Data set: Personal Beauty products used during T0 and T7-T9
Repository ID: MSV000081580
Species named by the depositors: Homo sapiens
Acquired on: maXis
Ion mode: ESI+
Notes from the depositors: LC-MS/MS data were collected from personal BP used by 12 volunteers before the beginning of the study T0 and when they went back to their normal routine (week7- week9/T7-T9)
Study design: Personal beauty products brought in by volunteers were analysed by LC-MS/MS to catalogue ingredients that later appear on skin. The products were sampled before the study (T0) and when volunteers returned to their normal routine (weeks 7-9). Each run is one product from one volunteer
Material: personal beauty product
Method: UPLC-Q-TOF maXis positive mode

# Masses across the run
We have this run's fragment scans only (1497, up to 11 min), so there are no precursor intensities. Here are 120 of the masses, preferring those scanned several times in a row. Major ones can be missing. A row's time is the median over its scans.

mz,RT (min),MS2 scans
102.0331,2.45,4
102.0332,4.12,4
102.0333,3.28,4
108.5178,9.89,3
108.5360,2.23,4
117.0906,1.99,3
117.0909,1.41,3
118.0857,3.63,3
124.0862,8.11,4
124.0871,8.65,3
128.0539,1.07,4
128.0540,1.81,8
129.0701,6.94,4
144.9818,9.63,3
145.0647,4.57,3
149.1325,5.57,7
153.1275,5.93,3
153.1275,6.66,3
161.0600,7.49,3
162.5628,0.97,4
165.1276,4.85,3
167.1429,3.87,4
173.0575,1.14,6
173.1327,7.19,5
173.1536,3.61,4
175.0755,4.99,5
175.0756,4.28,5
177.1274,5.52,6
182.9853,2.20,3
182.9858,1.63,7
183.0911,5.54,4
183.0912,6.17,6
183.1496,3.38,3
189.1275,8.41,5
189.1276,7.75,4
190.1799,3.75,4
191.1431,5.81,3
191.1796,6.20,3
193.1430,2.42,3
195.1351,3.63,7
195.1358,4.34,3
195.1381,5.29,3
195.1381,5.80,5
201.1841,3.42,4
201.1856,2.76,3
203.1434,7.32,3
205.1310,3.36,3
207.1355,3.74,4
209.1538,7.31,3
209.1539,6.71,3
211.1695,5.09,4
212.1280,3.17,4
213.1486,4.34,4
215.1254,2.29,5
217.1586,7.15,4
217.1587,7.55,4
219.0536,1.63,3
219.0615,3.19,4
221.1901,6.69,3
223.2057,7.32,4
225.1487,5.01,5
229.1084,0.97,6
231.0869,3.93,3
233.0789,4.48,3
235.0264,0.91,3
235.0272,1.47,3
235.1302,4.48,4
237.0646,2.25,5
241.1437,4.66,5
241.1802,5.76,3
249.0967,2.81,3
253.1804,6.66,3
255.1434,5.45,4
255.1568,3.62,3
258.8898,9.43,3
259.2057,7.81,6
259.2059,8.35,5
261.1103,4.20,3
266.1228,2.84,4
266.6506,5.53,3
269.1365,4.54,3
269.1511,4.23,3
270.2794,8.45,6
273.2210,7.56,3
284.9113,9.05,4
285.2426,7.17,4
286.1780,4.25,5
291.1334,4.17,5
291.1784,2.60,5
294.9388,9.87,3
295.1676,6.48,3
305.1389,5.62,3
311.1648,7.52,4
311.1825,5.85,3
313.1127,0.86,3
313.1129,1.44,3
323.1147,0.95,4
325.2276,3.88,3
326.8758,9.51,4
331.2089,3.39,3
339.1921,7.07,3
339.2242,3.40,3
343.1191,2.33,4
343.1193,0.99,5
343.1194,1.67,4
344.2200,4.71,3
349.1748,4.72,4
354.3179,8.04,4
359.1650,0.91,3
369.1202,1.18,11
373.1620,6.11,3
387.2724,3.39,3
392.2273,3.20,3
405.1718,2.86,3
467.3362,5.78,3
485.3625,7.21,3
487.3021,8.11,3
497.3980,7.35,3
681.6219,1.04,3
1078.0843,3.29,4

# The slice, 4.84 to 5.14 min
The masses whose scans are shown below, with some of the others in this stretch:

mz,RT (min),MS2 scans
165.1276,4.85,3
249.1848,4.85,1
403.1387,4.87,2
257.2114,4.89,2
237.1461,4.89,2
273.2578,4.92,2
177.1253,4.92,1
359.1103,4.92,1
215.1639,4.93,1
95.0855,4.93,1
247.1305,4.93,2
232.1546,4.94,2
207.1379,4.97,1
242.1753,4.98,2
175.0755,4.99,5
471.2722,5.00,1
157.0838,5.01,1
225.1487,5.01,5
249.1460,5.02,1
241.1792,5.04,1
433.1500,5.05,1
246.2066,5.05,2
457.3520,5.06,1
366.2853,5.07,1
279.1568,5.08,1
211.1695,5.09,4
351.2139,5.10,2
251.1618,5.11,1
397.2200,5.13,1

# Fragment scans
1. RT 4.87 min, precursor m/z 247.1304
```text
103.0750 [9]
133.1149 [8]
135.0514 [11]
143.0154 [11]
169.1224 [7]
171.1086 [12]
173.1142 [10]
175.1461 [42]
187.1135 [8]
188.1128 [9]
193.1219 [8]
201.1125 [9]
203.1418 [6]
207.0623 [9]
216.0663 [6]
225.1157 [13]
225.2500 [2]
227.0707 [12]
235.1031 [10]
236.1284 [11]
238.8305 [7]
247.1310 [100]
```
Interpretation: Composition C13H20NaO3+; not identified further. Another ion of the same compound would help confirm this.

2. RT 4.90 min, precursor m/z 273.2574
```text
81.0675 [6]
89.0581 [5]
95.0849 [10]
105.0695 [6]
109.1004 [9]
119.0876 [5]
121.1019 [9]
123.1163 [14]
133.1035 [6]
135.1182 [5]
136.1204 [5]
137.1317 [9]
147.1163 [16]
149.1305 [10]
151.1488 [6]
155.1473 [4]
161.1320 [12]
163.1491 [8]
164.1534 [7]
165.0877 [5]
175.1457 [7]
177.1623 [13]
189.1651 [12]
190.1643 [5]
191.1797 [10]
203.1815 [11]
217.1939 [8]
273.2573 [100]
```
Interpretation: Assigned product ions: 177.1623 C13H21+, 147.1163 C11H15+, 123.1163 C9H15+. Composition C20H33+; not identified further. Confidence 0.98.

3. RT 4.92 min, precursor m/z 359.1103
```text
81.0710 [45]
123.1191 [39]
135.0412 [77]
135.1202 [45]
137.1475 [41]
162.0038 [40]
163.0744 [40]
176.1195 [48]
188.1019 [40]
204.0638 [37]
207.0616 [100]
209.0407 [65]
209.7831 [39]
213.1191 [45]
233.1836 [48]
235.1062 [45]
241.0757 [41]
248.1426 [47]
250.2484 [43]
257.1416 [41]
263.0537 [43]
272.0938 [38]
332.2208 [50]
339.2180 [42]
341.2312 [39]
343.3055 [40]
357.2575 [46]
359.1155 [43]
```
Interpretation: Fragments: 209.0407 C8H10NaO5+, 207.0616 C9H12NaO4+, 135.0412 C6H8NaO2+. Best ion formula, uncertain: C17H20NaO7+. Much of the strong signal is not assigned to this ion.

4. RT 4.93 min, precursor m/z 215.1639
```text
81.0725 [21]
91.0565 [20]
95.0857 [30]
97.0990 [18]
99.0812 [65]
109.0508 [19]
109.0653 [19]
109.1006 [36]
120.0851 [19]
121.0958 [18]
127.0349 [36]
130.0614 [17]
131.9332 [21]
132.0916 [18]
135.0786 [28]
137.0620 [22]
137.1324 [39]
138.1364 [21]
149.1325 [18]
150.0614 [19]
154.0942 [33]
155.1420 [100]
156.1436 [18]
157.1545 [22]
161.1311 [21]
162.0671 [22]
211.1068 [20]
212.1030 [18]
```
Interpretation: Mass differences fit 3 H2O to 161.1311, C2H4O2 to 155.1420. Peaks explained: 155.1420 C10H19O+, 137.1324 C10H17+, 109.1006 C8H13+, 99.0812 C6H11O+. Best ion formula, uncertain: C12H23O3+. Much of the strong signal is not assigned to this ion.

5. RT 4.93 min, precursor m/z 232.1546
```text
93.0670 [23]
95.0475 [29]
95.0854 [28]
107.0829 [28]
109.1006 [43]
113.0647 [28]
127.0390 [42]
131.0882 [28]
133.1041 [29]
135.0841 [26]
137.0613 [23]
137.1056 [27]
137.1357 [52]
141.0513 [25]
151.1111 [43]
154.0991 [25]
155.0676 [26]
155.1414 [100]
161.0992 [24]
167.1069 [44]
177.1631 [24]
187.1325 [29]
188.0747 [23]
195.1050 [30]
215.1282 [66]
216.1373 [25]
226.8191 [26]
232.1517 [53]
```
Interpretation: Mass differences fit NH3 to 215.1282, CH3NO to 187.1325. Fragments with one fitting formula: 95.0854 C7H11+.

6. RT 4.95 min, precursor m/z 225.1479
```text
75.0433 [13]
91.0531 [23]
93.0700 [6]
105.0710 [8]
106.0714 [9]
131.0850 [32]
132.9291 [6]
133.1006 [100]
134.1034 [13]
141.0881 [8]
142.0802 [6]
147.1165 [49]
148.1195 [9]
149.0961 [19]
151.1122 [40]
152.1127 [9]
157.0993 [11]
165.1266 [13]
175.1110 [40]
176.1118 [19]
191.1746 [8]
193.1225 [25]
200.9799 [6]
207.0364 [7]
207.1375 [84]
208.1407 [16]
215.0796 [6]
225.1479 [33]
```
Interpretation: Assigned ions: 207.1375 C13H19O2+, 175.1110 C12H15O+, 151.1122 C10H15O+, 147.1165 C11H15+, 133.1006 C10H13+, 131.0850 C10H11+. Composition C13H21O3+; not identified further. Confidence 1.00.

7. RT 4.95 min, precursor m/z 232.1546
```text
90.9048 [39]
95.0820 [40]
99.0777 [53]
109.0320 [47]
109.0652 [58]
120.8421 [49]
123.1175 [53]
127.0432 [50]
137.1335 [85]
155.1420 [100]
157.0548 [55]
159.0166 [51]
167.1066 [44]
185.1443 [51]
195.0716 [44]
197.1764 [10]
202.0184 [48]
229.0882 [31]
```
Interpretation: Best ion formula, uncertain: C11H22NO4+. A better scan would help confirm this. Much of the strong signal is not assigned to this ion.

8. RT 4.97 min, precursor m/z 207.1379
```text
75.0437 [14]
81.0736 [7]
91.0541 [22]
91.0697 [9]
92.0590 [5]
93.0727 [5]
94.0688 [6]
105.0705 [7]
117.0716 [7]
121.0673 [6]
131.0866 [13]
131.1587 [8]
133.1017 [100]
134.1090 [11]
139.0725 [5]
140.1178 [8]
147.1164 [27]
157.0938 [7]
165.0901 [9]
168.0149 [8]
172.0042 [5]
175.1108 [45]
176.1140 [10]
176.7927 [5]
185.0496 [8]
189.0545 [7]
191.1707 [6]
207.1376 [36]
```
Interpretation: Assigned ions: 175.1108 C12H15O+, 147.1164 C11H15+, 133.1017 C10H13+, 131.0866 C10H11+, 91.0541 C7H7+, 75.0437 C3H7O2+. Composition C13H19O2+; not identified further. Confidence 1.00.
Possible structures for C13H20O3 [M+H-H2O]+ (probability): Methyl jasmonate, CCC=CCC1C(=O)CCC1CC(=O)OC, p=10%; something else, p=90%

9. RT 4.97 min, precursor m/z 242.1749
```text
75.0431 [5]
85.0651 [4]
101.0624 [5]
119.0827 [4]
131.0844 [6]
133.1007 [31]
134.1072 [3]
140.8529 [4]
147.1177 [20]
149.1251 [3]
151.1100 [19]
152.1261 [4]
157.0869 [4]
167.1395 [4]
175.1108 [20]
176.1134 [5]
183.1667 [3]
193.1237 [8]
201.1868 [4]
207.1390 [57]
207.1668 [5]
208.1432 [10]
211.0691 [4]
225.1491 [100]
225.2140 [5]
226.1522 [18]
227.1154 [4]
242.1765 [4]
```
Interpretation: Mass differences fit NH3 to 225.1491, C3H9NO2 to 151.1100. Best ion formula, uncertain: C13H24NO3+. Confidence 0.90.

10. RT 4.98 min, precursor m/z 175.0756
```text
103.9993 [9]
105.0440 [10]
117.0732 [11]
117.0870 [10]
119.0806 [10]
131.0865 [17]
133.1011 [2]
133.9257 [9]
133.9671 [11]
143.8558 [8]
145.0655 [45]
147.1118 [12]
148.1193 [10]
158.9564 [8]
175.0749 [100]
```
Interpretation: Mass differences fit CH2O to 145.0655, CO2 to 131.0865. Peaks explained: 145.0655 C10H9O+, 131.0865 C10H11+. Best ion formula, uncertain: C11H11O2+.

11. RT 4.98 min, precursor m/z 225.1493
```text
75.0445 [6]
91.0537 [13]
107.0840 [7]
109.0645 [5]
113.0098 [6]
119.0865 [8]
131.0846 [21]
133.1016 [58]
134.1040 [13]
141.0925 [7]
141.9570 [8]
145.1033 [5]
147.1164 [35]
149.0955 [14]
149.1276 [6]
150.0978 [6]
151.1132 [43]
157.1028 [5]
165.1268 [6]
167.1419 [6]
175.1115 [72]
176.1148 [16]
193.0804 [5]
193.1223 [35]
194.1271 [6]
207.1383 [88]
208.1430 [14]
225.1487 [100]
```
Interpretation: Fragment formulas: 207.1383 C13H19O2+, 175.1115 C12H15O+, 147.1164 C11H15+, 133.1016 C10H13+. Composition C13H21O3+; not identified further. Confidence 1.00.

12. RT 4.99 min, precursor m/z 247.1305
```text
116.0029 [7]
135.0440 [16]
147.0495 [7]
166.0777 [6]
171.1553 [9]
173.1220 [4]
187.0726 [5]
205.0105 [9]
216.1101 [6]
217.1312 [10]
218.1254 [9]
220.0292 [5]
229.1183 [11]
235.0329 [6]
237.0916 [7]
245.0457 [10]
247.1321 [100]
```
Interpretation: Mass differences fit H2O to 229.1183. Composition C13H20NaO3+; not identified further. Another ion of the same compound would help confirm this.

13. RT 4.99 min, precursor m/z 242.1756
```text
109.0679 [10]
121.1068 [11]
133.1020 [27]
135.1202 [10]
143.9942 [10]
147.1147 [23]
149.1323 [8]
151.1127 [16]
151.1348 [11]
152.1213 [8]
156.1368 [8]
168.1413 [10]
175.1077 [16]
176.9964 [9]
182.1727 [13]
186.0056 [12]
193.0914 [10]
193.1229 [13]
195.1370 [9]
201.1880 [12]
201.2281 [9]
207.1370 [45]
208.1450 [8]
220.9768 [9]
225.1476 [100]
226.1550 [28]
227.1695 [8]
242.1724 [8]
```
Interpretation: Mass differences fit NH3 to 225.1476, H2O + NH3 to 207.1370, C3H9NO2 to 151.1127. Fragment formulas: 225.1476 C13H21O3+, 207.1370 C13H19O2+, 151.1127 C10H15O+, 133.1020 C10H13+. Best ion formula, uncertain: C13H24NO3+. Confidence 0.85.
Possible structures for C13H20O3 [M+NH4]+ (probability): Methyl jasmonate, CCC=CCC1C(=O)CCC1CC(=O)OC, p=6%; Annuionone A, CC(=O)CCC1C2(C)COC1(C)CC(=O)C2, p=5%; something else, p=89%

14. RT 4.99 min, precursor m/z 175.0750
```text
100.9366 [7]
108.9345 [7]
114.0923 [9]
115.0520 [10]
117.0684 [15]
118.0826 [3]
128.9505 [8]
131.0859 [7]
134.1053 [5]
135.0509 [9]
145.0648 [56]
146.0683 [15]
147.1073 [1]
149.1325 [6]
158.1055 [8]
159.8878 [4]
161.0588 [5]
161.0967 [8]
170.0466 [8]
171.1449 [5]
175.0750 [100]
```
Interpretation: Mass differences fit CH2O to 145.0648, CO2 to 131.0859. Peaks explained: 145.0648 C10H9O+, 131.0859 C10H11+, 117.0684 C9H9+. Best ion formula, uncertain: C11H11O2+.

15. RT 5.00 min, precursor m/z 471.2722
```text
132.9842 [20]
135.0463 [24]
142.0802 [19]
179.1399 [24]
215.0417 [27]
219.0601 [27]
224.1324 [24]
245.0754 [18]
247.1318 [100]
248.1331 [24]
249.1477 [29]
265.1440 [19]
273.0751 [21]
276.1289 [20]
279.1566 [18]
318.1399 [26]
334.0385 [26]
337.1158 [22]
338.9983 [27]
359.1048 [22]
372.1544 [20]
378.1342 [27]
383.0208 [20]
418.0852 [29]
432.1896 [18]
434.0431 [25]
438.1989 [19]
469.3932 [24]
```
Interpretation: Composition C26H40NaO6+; not identified further. Another ion of the same compound would help confirm this. Much of the strong signal is not assigned to this ion.

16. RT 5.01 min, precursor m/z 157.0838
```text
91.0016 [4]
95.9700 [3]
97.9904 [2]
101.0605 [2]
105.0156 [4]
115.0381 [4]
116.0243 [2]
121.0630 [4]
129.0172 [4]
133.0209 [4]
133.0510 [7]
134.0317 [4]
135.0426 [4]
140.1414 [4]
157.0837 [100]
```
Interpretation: Mass differences fit 2 H2O to 121.0630. Fragments with one fitting formula: 101.0605 C5H9O2+.

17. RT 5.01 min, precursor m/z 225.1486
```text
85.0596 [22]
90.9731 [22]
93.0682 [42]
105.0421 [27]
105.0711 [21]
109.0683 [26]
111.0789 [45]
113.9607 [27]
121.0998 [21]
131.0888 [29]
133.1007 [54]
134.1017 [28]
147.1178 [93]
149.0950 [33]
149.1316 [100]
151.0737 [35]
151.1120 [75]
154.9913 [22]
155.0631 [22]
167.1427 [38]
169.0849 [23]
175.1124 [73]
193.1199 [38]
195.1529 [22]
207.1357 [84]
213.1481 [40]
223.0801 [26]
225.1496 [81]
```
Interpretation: Mass differences fit C4H8 to 169.0849. Fragments: 175.1124 C12H15O+, 151.1120 C10H15O+, 149.1316 C11H17+, 147.1178 C11H15+. Likely Methyl jasmonate, CCC=CCC1C(=O)CCC1CC(=O)OC (C13H20O3, [M+H]+). Confidence 0.77.
Possible structures for C13H20O3 [M+H]+ (probability): Methyl jasmonate, CCC=CCC1C(=O)CCC1CC(=O)OC, p=77%; CCC=CCC12OC1CCC2CC(=O)OC, p=6%; methyl 2-[3-oxo-4-[(Z)-pent-2-enyl]cyclopentyl]acetate, CCC=CCC1CC(CC(=O)OC)CC1=O, p=3%; something else, p=14%

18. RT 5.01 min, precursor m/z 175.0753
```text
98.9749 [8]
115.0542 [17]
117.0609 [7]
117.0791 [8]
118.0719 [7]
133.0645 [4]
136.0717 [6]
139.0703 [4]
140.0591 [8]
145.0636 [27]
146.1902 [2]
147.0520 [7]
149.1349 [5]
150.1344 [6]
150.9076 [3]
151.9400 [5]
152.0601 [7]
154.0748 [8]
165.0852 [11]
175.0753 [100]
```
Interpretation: Mass differences fit CH2O to 145.0636, C2H2O to 133.0645, C2H4O2 to 115.0542. Assigned ions: 145.0636 C10H9O+, 133.0645 C9H9O+, 115.0542 C9H7+. Likely formula C11H10O2 ([M+H]+, ion C11H11O2+).

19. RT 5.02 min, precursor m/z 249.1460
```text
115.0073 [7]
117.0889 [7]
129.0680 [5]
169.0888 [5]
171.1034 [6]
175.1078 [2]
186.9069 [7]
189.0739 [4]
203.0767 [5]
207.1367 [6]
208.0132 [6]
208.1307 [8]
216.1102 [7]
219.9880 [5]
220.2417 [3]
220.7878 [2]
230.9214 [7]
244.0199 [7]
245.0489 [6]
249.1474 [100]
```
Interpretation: Best ion formula, uncertain: C13H22NaO3+. Another ion of the same compound would help confirm this.

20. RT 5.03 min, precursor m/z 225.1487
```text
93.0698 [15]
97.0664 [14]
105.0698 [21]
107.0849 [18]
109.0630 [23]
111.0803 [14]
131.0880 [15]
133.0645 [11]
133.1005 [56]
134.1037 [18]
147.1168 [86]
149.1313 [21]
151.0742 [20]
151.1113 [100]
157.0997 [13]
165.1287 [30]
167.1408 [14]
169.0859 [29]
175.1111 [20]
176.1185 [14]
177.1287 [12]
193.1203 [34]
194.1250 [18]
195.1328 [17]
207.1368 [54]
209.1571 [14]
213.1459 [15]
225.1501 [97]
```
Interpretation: Assigned product ions: 151.1113 C10H15O+, 147.1168 C11H15+. Composition C13H21O3+; not identified further. Confidence 1.00.

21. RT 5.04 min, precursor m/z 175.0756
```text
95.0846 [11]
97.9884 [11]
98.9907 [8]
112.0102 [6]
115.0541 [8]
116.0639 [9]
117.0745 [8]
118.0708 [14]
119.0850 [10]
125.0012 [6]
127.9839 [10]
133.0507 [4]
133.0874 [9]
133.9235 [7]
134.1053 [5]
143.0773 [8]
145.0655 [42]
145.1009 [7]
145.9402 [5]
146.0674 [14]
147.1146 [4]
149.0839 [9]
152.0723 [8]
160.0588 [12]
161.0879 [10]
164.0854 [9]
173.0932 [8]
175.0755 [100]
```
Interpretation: Mass differences fit CH2O to 145.0655, C2H4O2 to 115.0541. Fragments: 145.0655 C10H9O+, 119.0850 C9H11+. Best ion formula, uncertain: C11H11O2+.

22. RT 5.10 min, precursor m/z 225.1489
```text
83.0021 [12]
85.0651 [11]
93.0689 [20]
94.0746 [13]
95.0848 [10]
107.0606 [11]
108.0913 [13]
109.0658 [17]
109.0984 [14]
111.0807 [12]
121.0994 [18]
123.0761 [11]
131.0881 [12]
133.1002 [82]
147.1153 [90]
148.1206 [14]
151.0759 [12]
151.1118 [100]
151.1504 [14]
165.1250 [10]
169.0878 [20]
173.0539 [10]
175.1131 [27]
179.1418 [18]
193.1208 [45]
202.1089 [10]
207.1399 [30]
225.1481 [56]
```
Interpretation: Assigned ions: 193.1208 C12H17O2+, 151.1118 C10H15O+, 147.1153 C11H15+, 133.1002 C10H13+. Composition C13H21O3+; not identified further. Confidence 1.00.

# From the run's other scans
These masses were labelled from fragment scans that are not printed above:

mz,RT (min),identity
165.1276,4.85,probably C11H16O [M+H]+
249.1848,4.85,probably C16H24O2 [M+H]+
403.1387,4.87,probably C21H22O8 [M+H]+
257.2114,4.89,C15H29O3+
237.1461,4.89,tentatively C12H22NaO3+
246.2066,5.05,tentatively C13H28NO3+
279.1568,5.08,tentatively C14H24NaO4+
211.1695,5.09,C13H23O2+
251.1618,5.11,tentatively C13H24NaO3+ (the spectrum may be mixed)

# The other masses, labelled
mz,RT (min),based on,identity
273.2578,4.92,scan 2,C20H33+
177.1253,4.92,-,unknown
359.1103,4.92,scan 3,tentatively C17H20NaO7+ (the spectrum may be mixed)
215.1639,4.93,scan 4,tentatively C12H23O3+ (the spectrum may be mixed)
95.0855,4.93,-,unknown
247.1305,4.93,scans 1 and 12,probably C13H20NaO3+
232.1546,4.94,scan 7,tentatively C11H22NO4+ (the spectrum may be mixed)
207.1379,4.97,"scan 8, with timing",probably [M+H-H2O]+ of the molecule that gives 225.1487 (likely Methyl jasmonate)
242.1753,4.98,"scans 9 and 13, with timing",probably [M+NH4]+ of the molecule that gives 225.1487 (likely Methyl jasmonate)
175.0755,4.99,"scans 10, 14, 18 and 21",probably C11H10O2 [M+H]+
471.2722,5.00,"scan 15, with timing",probably [2M+Na]+ of the molecule that gives 225.1487 (likely Methyl jasmonate)
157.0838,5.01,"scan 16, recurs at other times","unknown (perhaps background, or a peak's tail)"
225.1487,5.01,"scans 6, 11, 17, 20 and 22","likely Methyl jasmonate, C13H20O3 [M+H]+"
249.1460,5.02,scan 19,tentatively C13H22NaO3+
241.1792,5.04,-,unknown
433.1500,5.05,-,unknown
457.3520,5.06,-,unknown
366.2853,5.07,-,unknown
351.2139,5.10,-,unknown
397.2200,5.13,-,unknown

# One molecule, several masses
- At 5.01 min, 4 masses probably come from one molecule, likely Methyl jasmonate (C13H20O3): 225.1487 [M+H]+, 242.1753 [M+NH4]+, 207.1379 [M+H-H2O]+ and 471.2722 [2M+Na]+.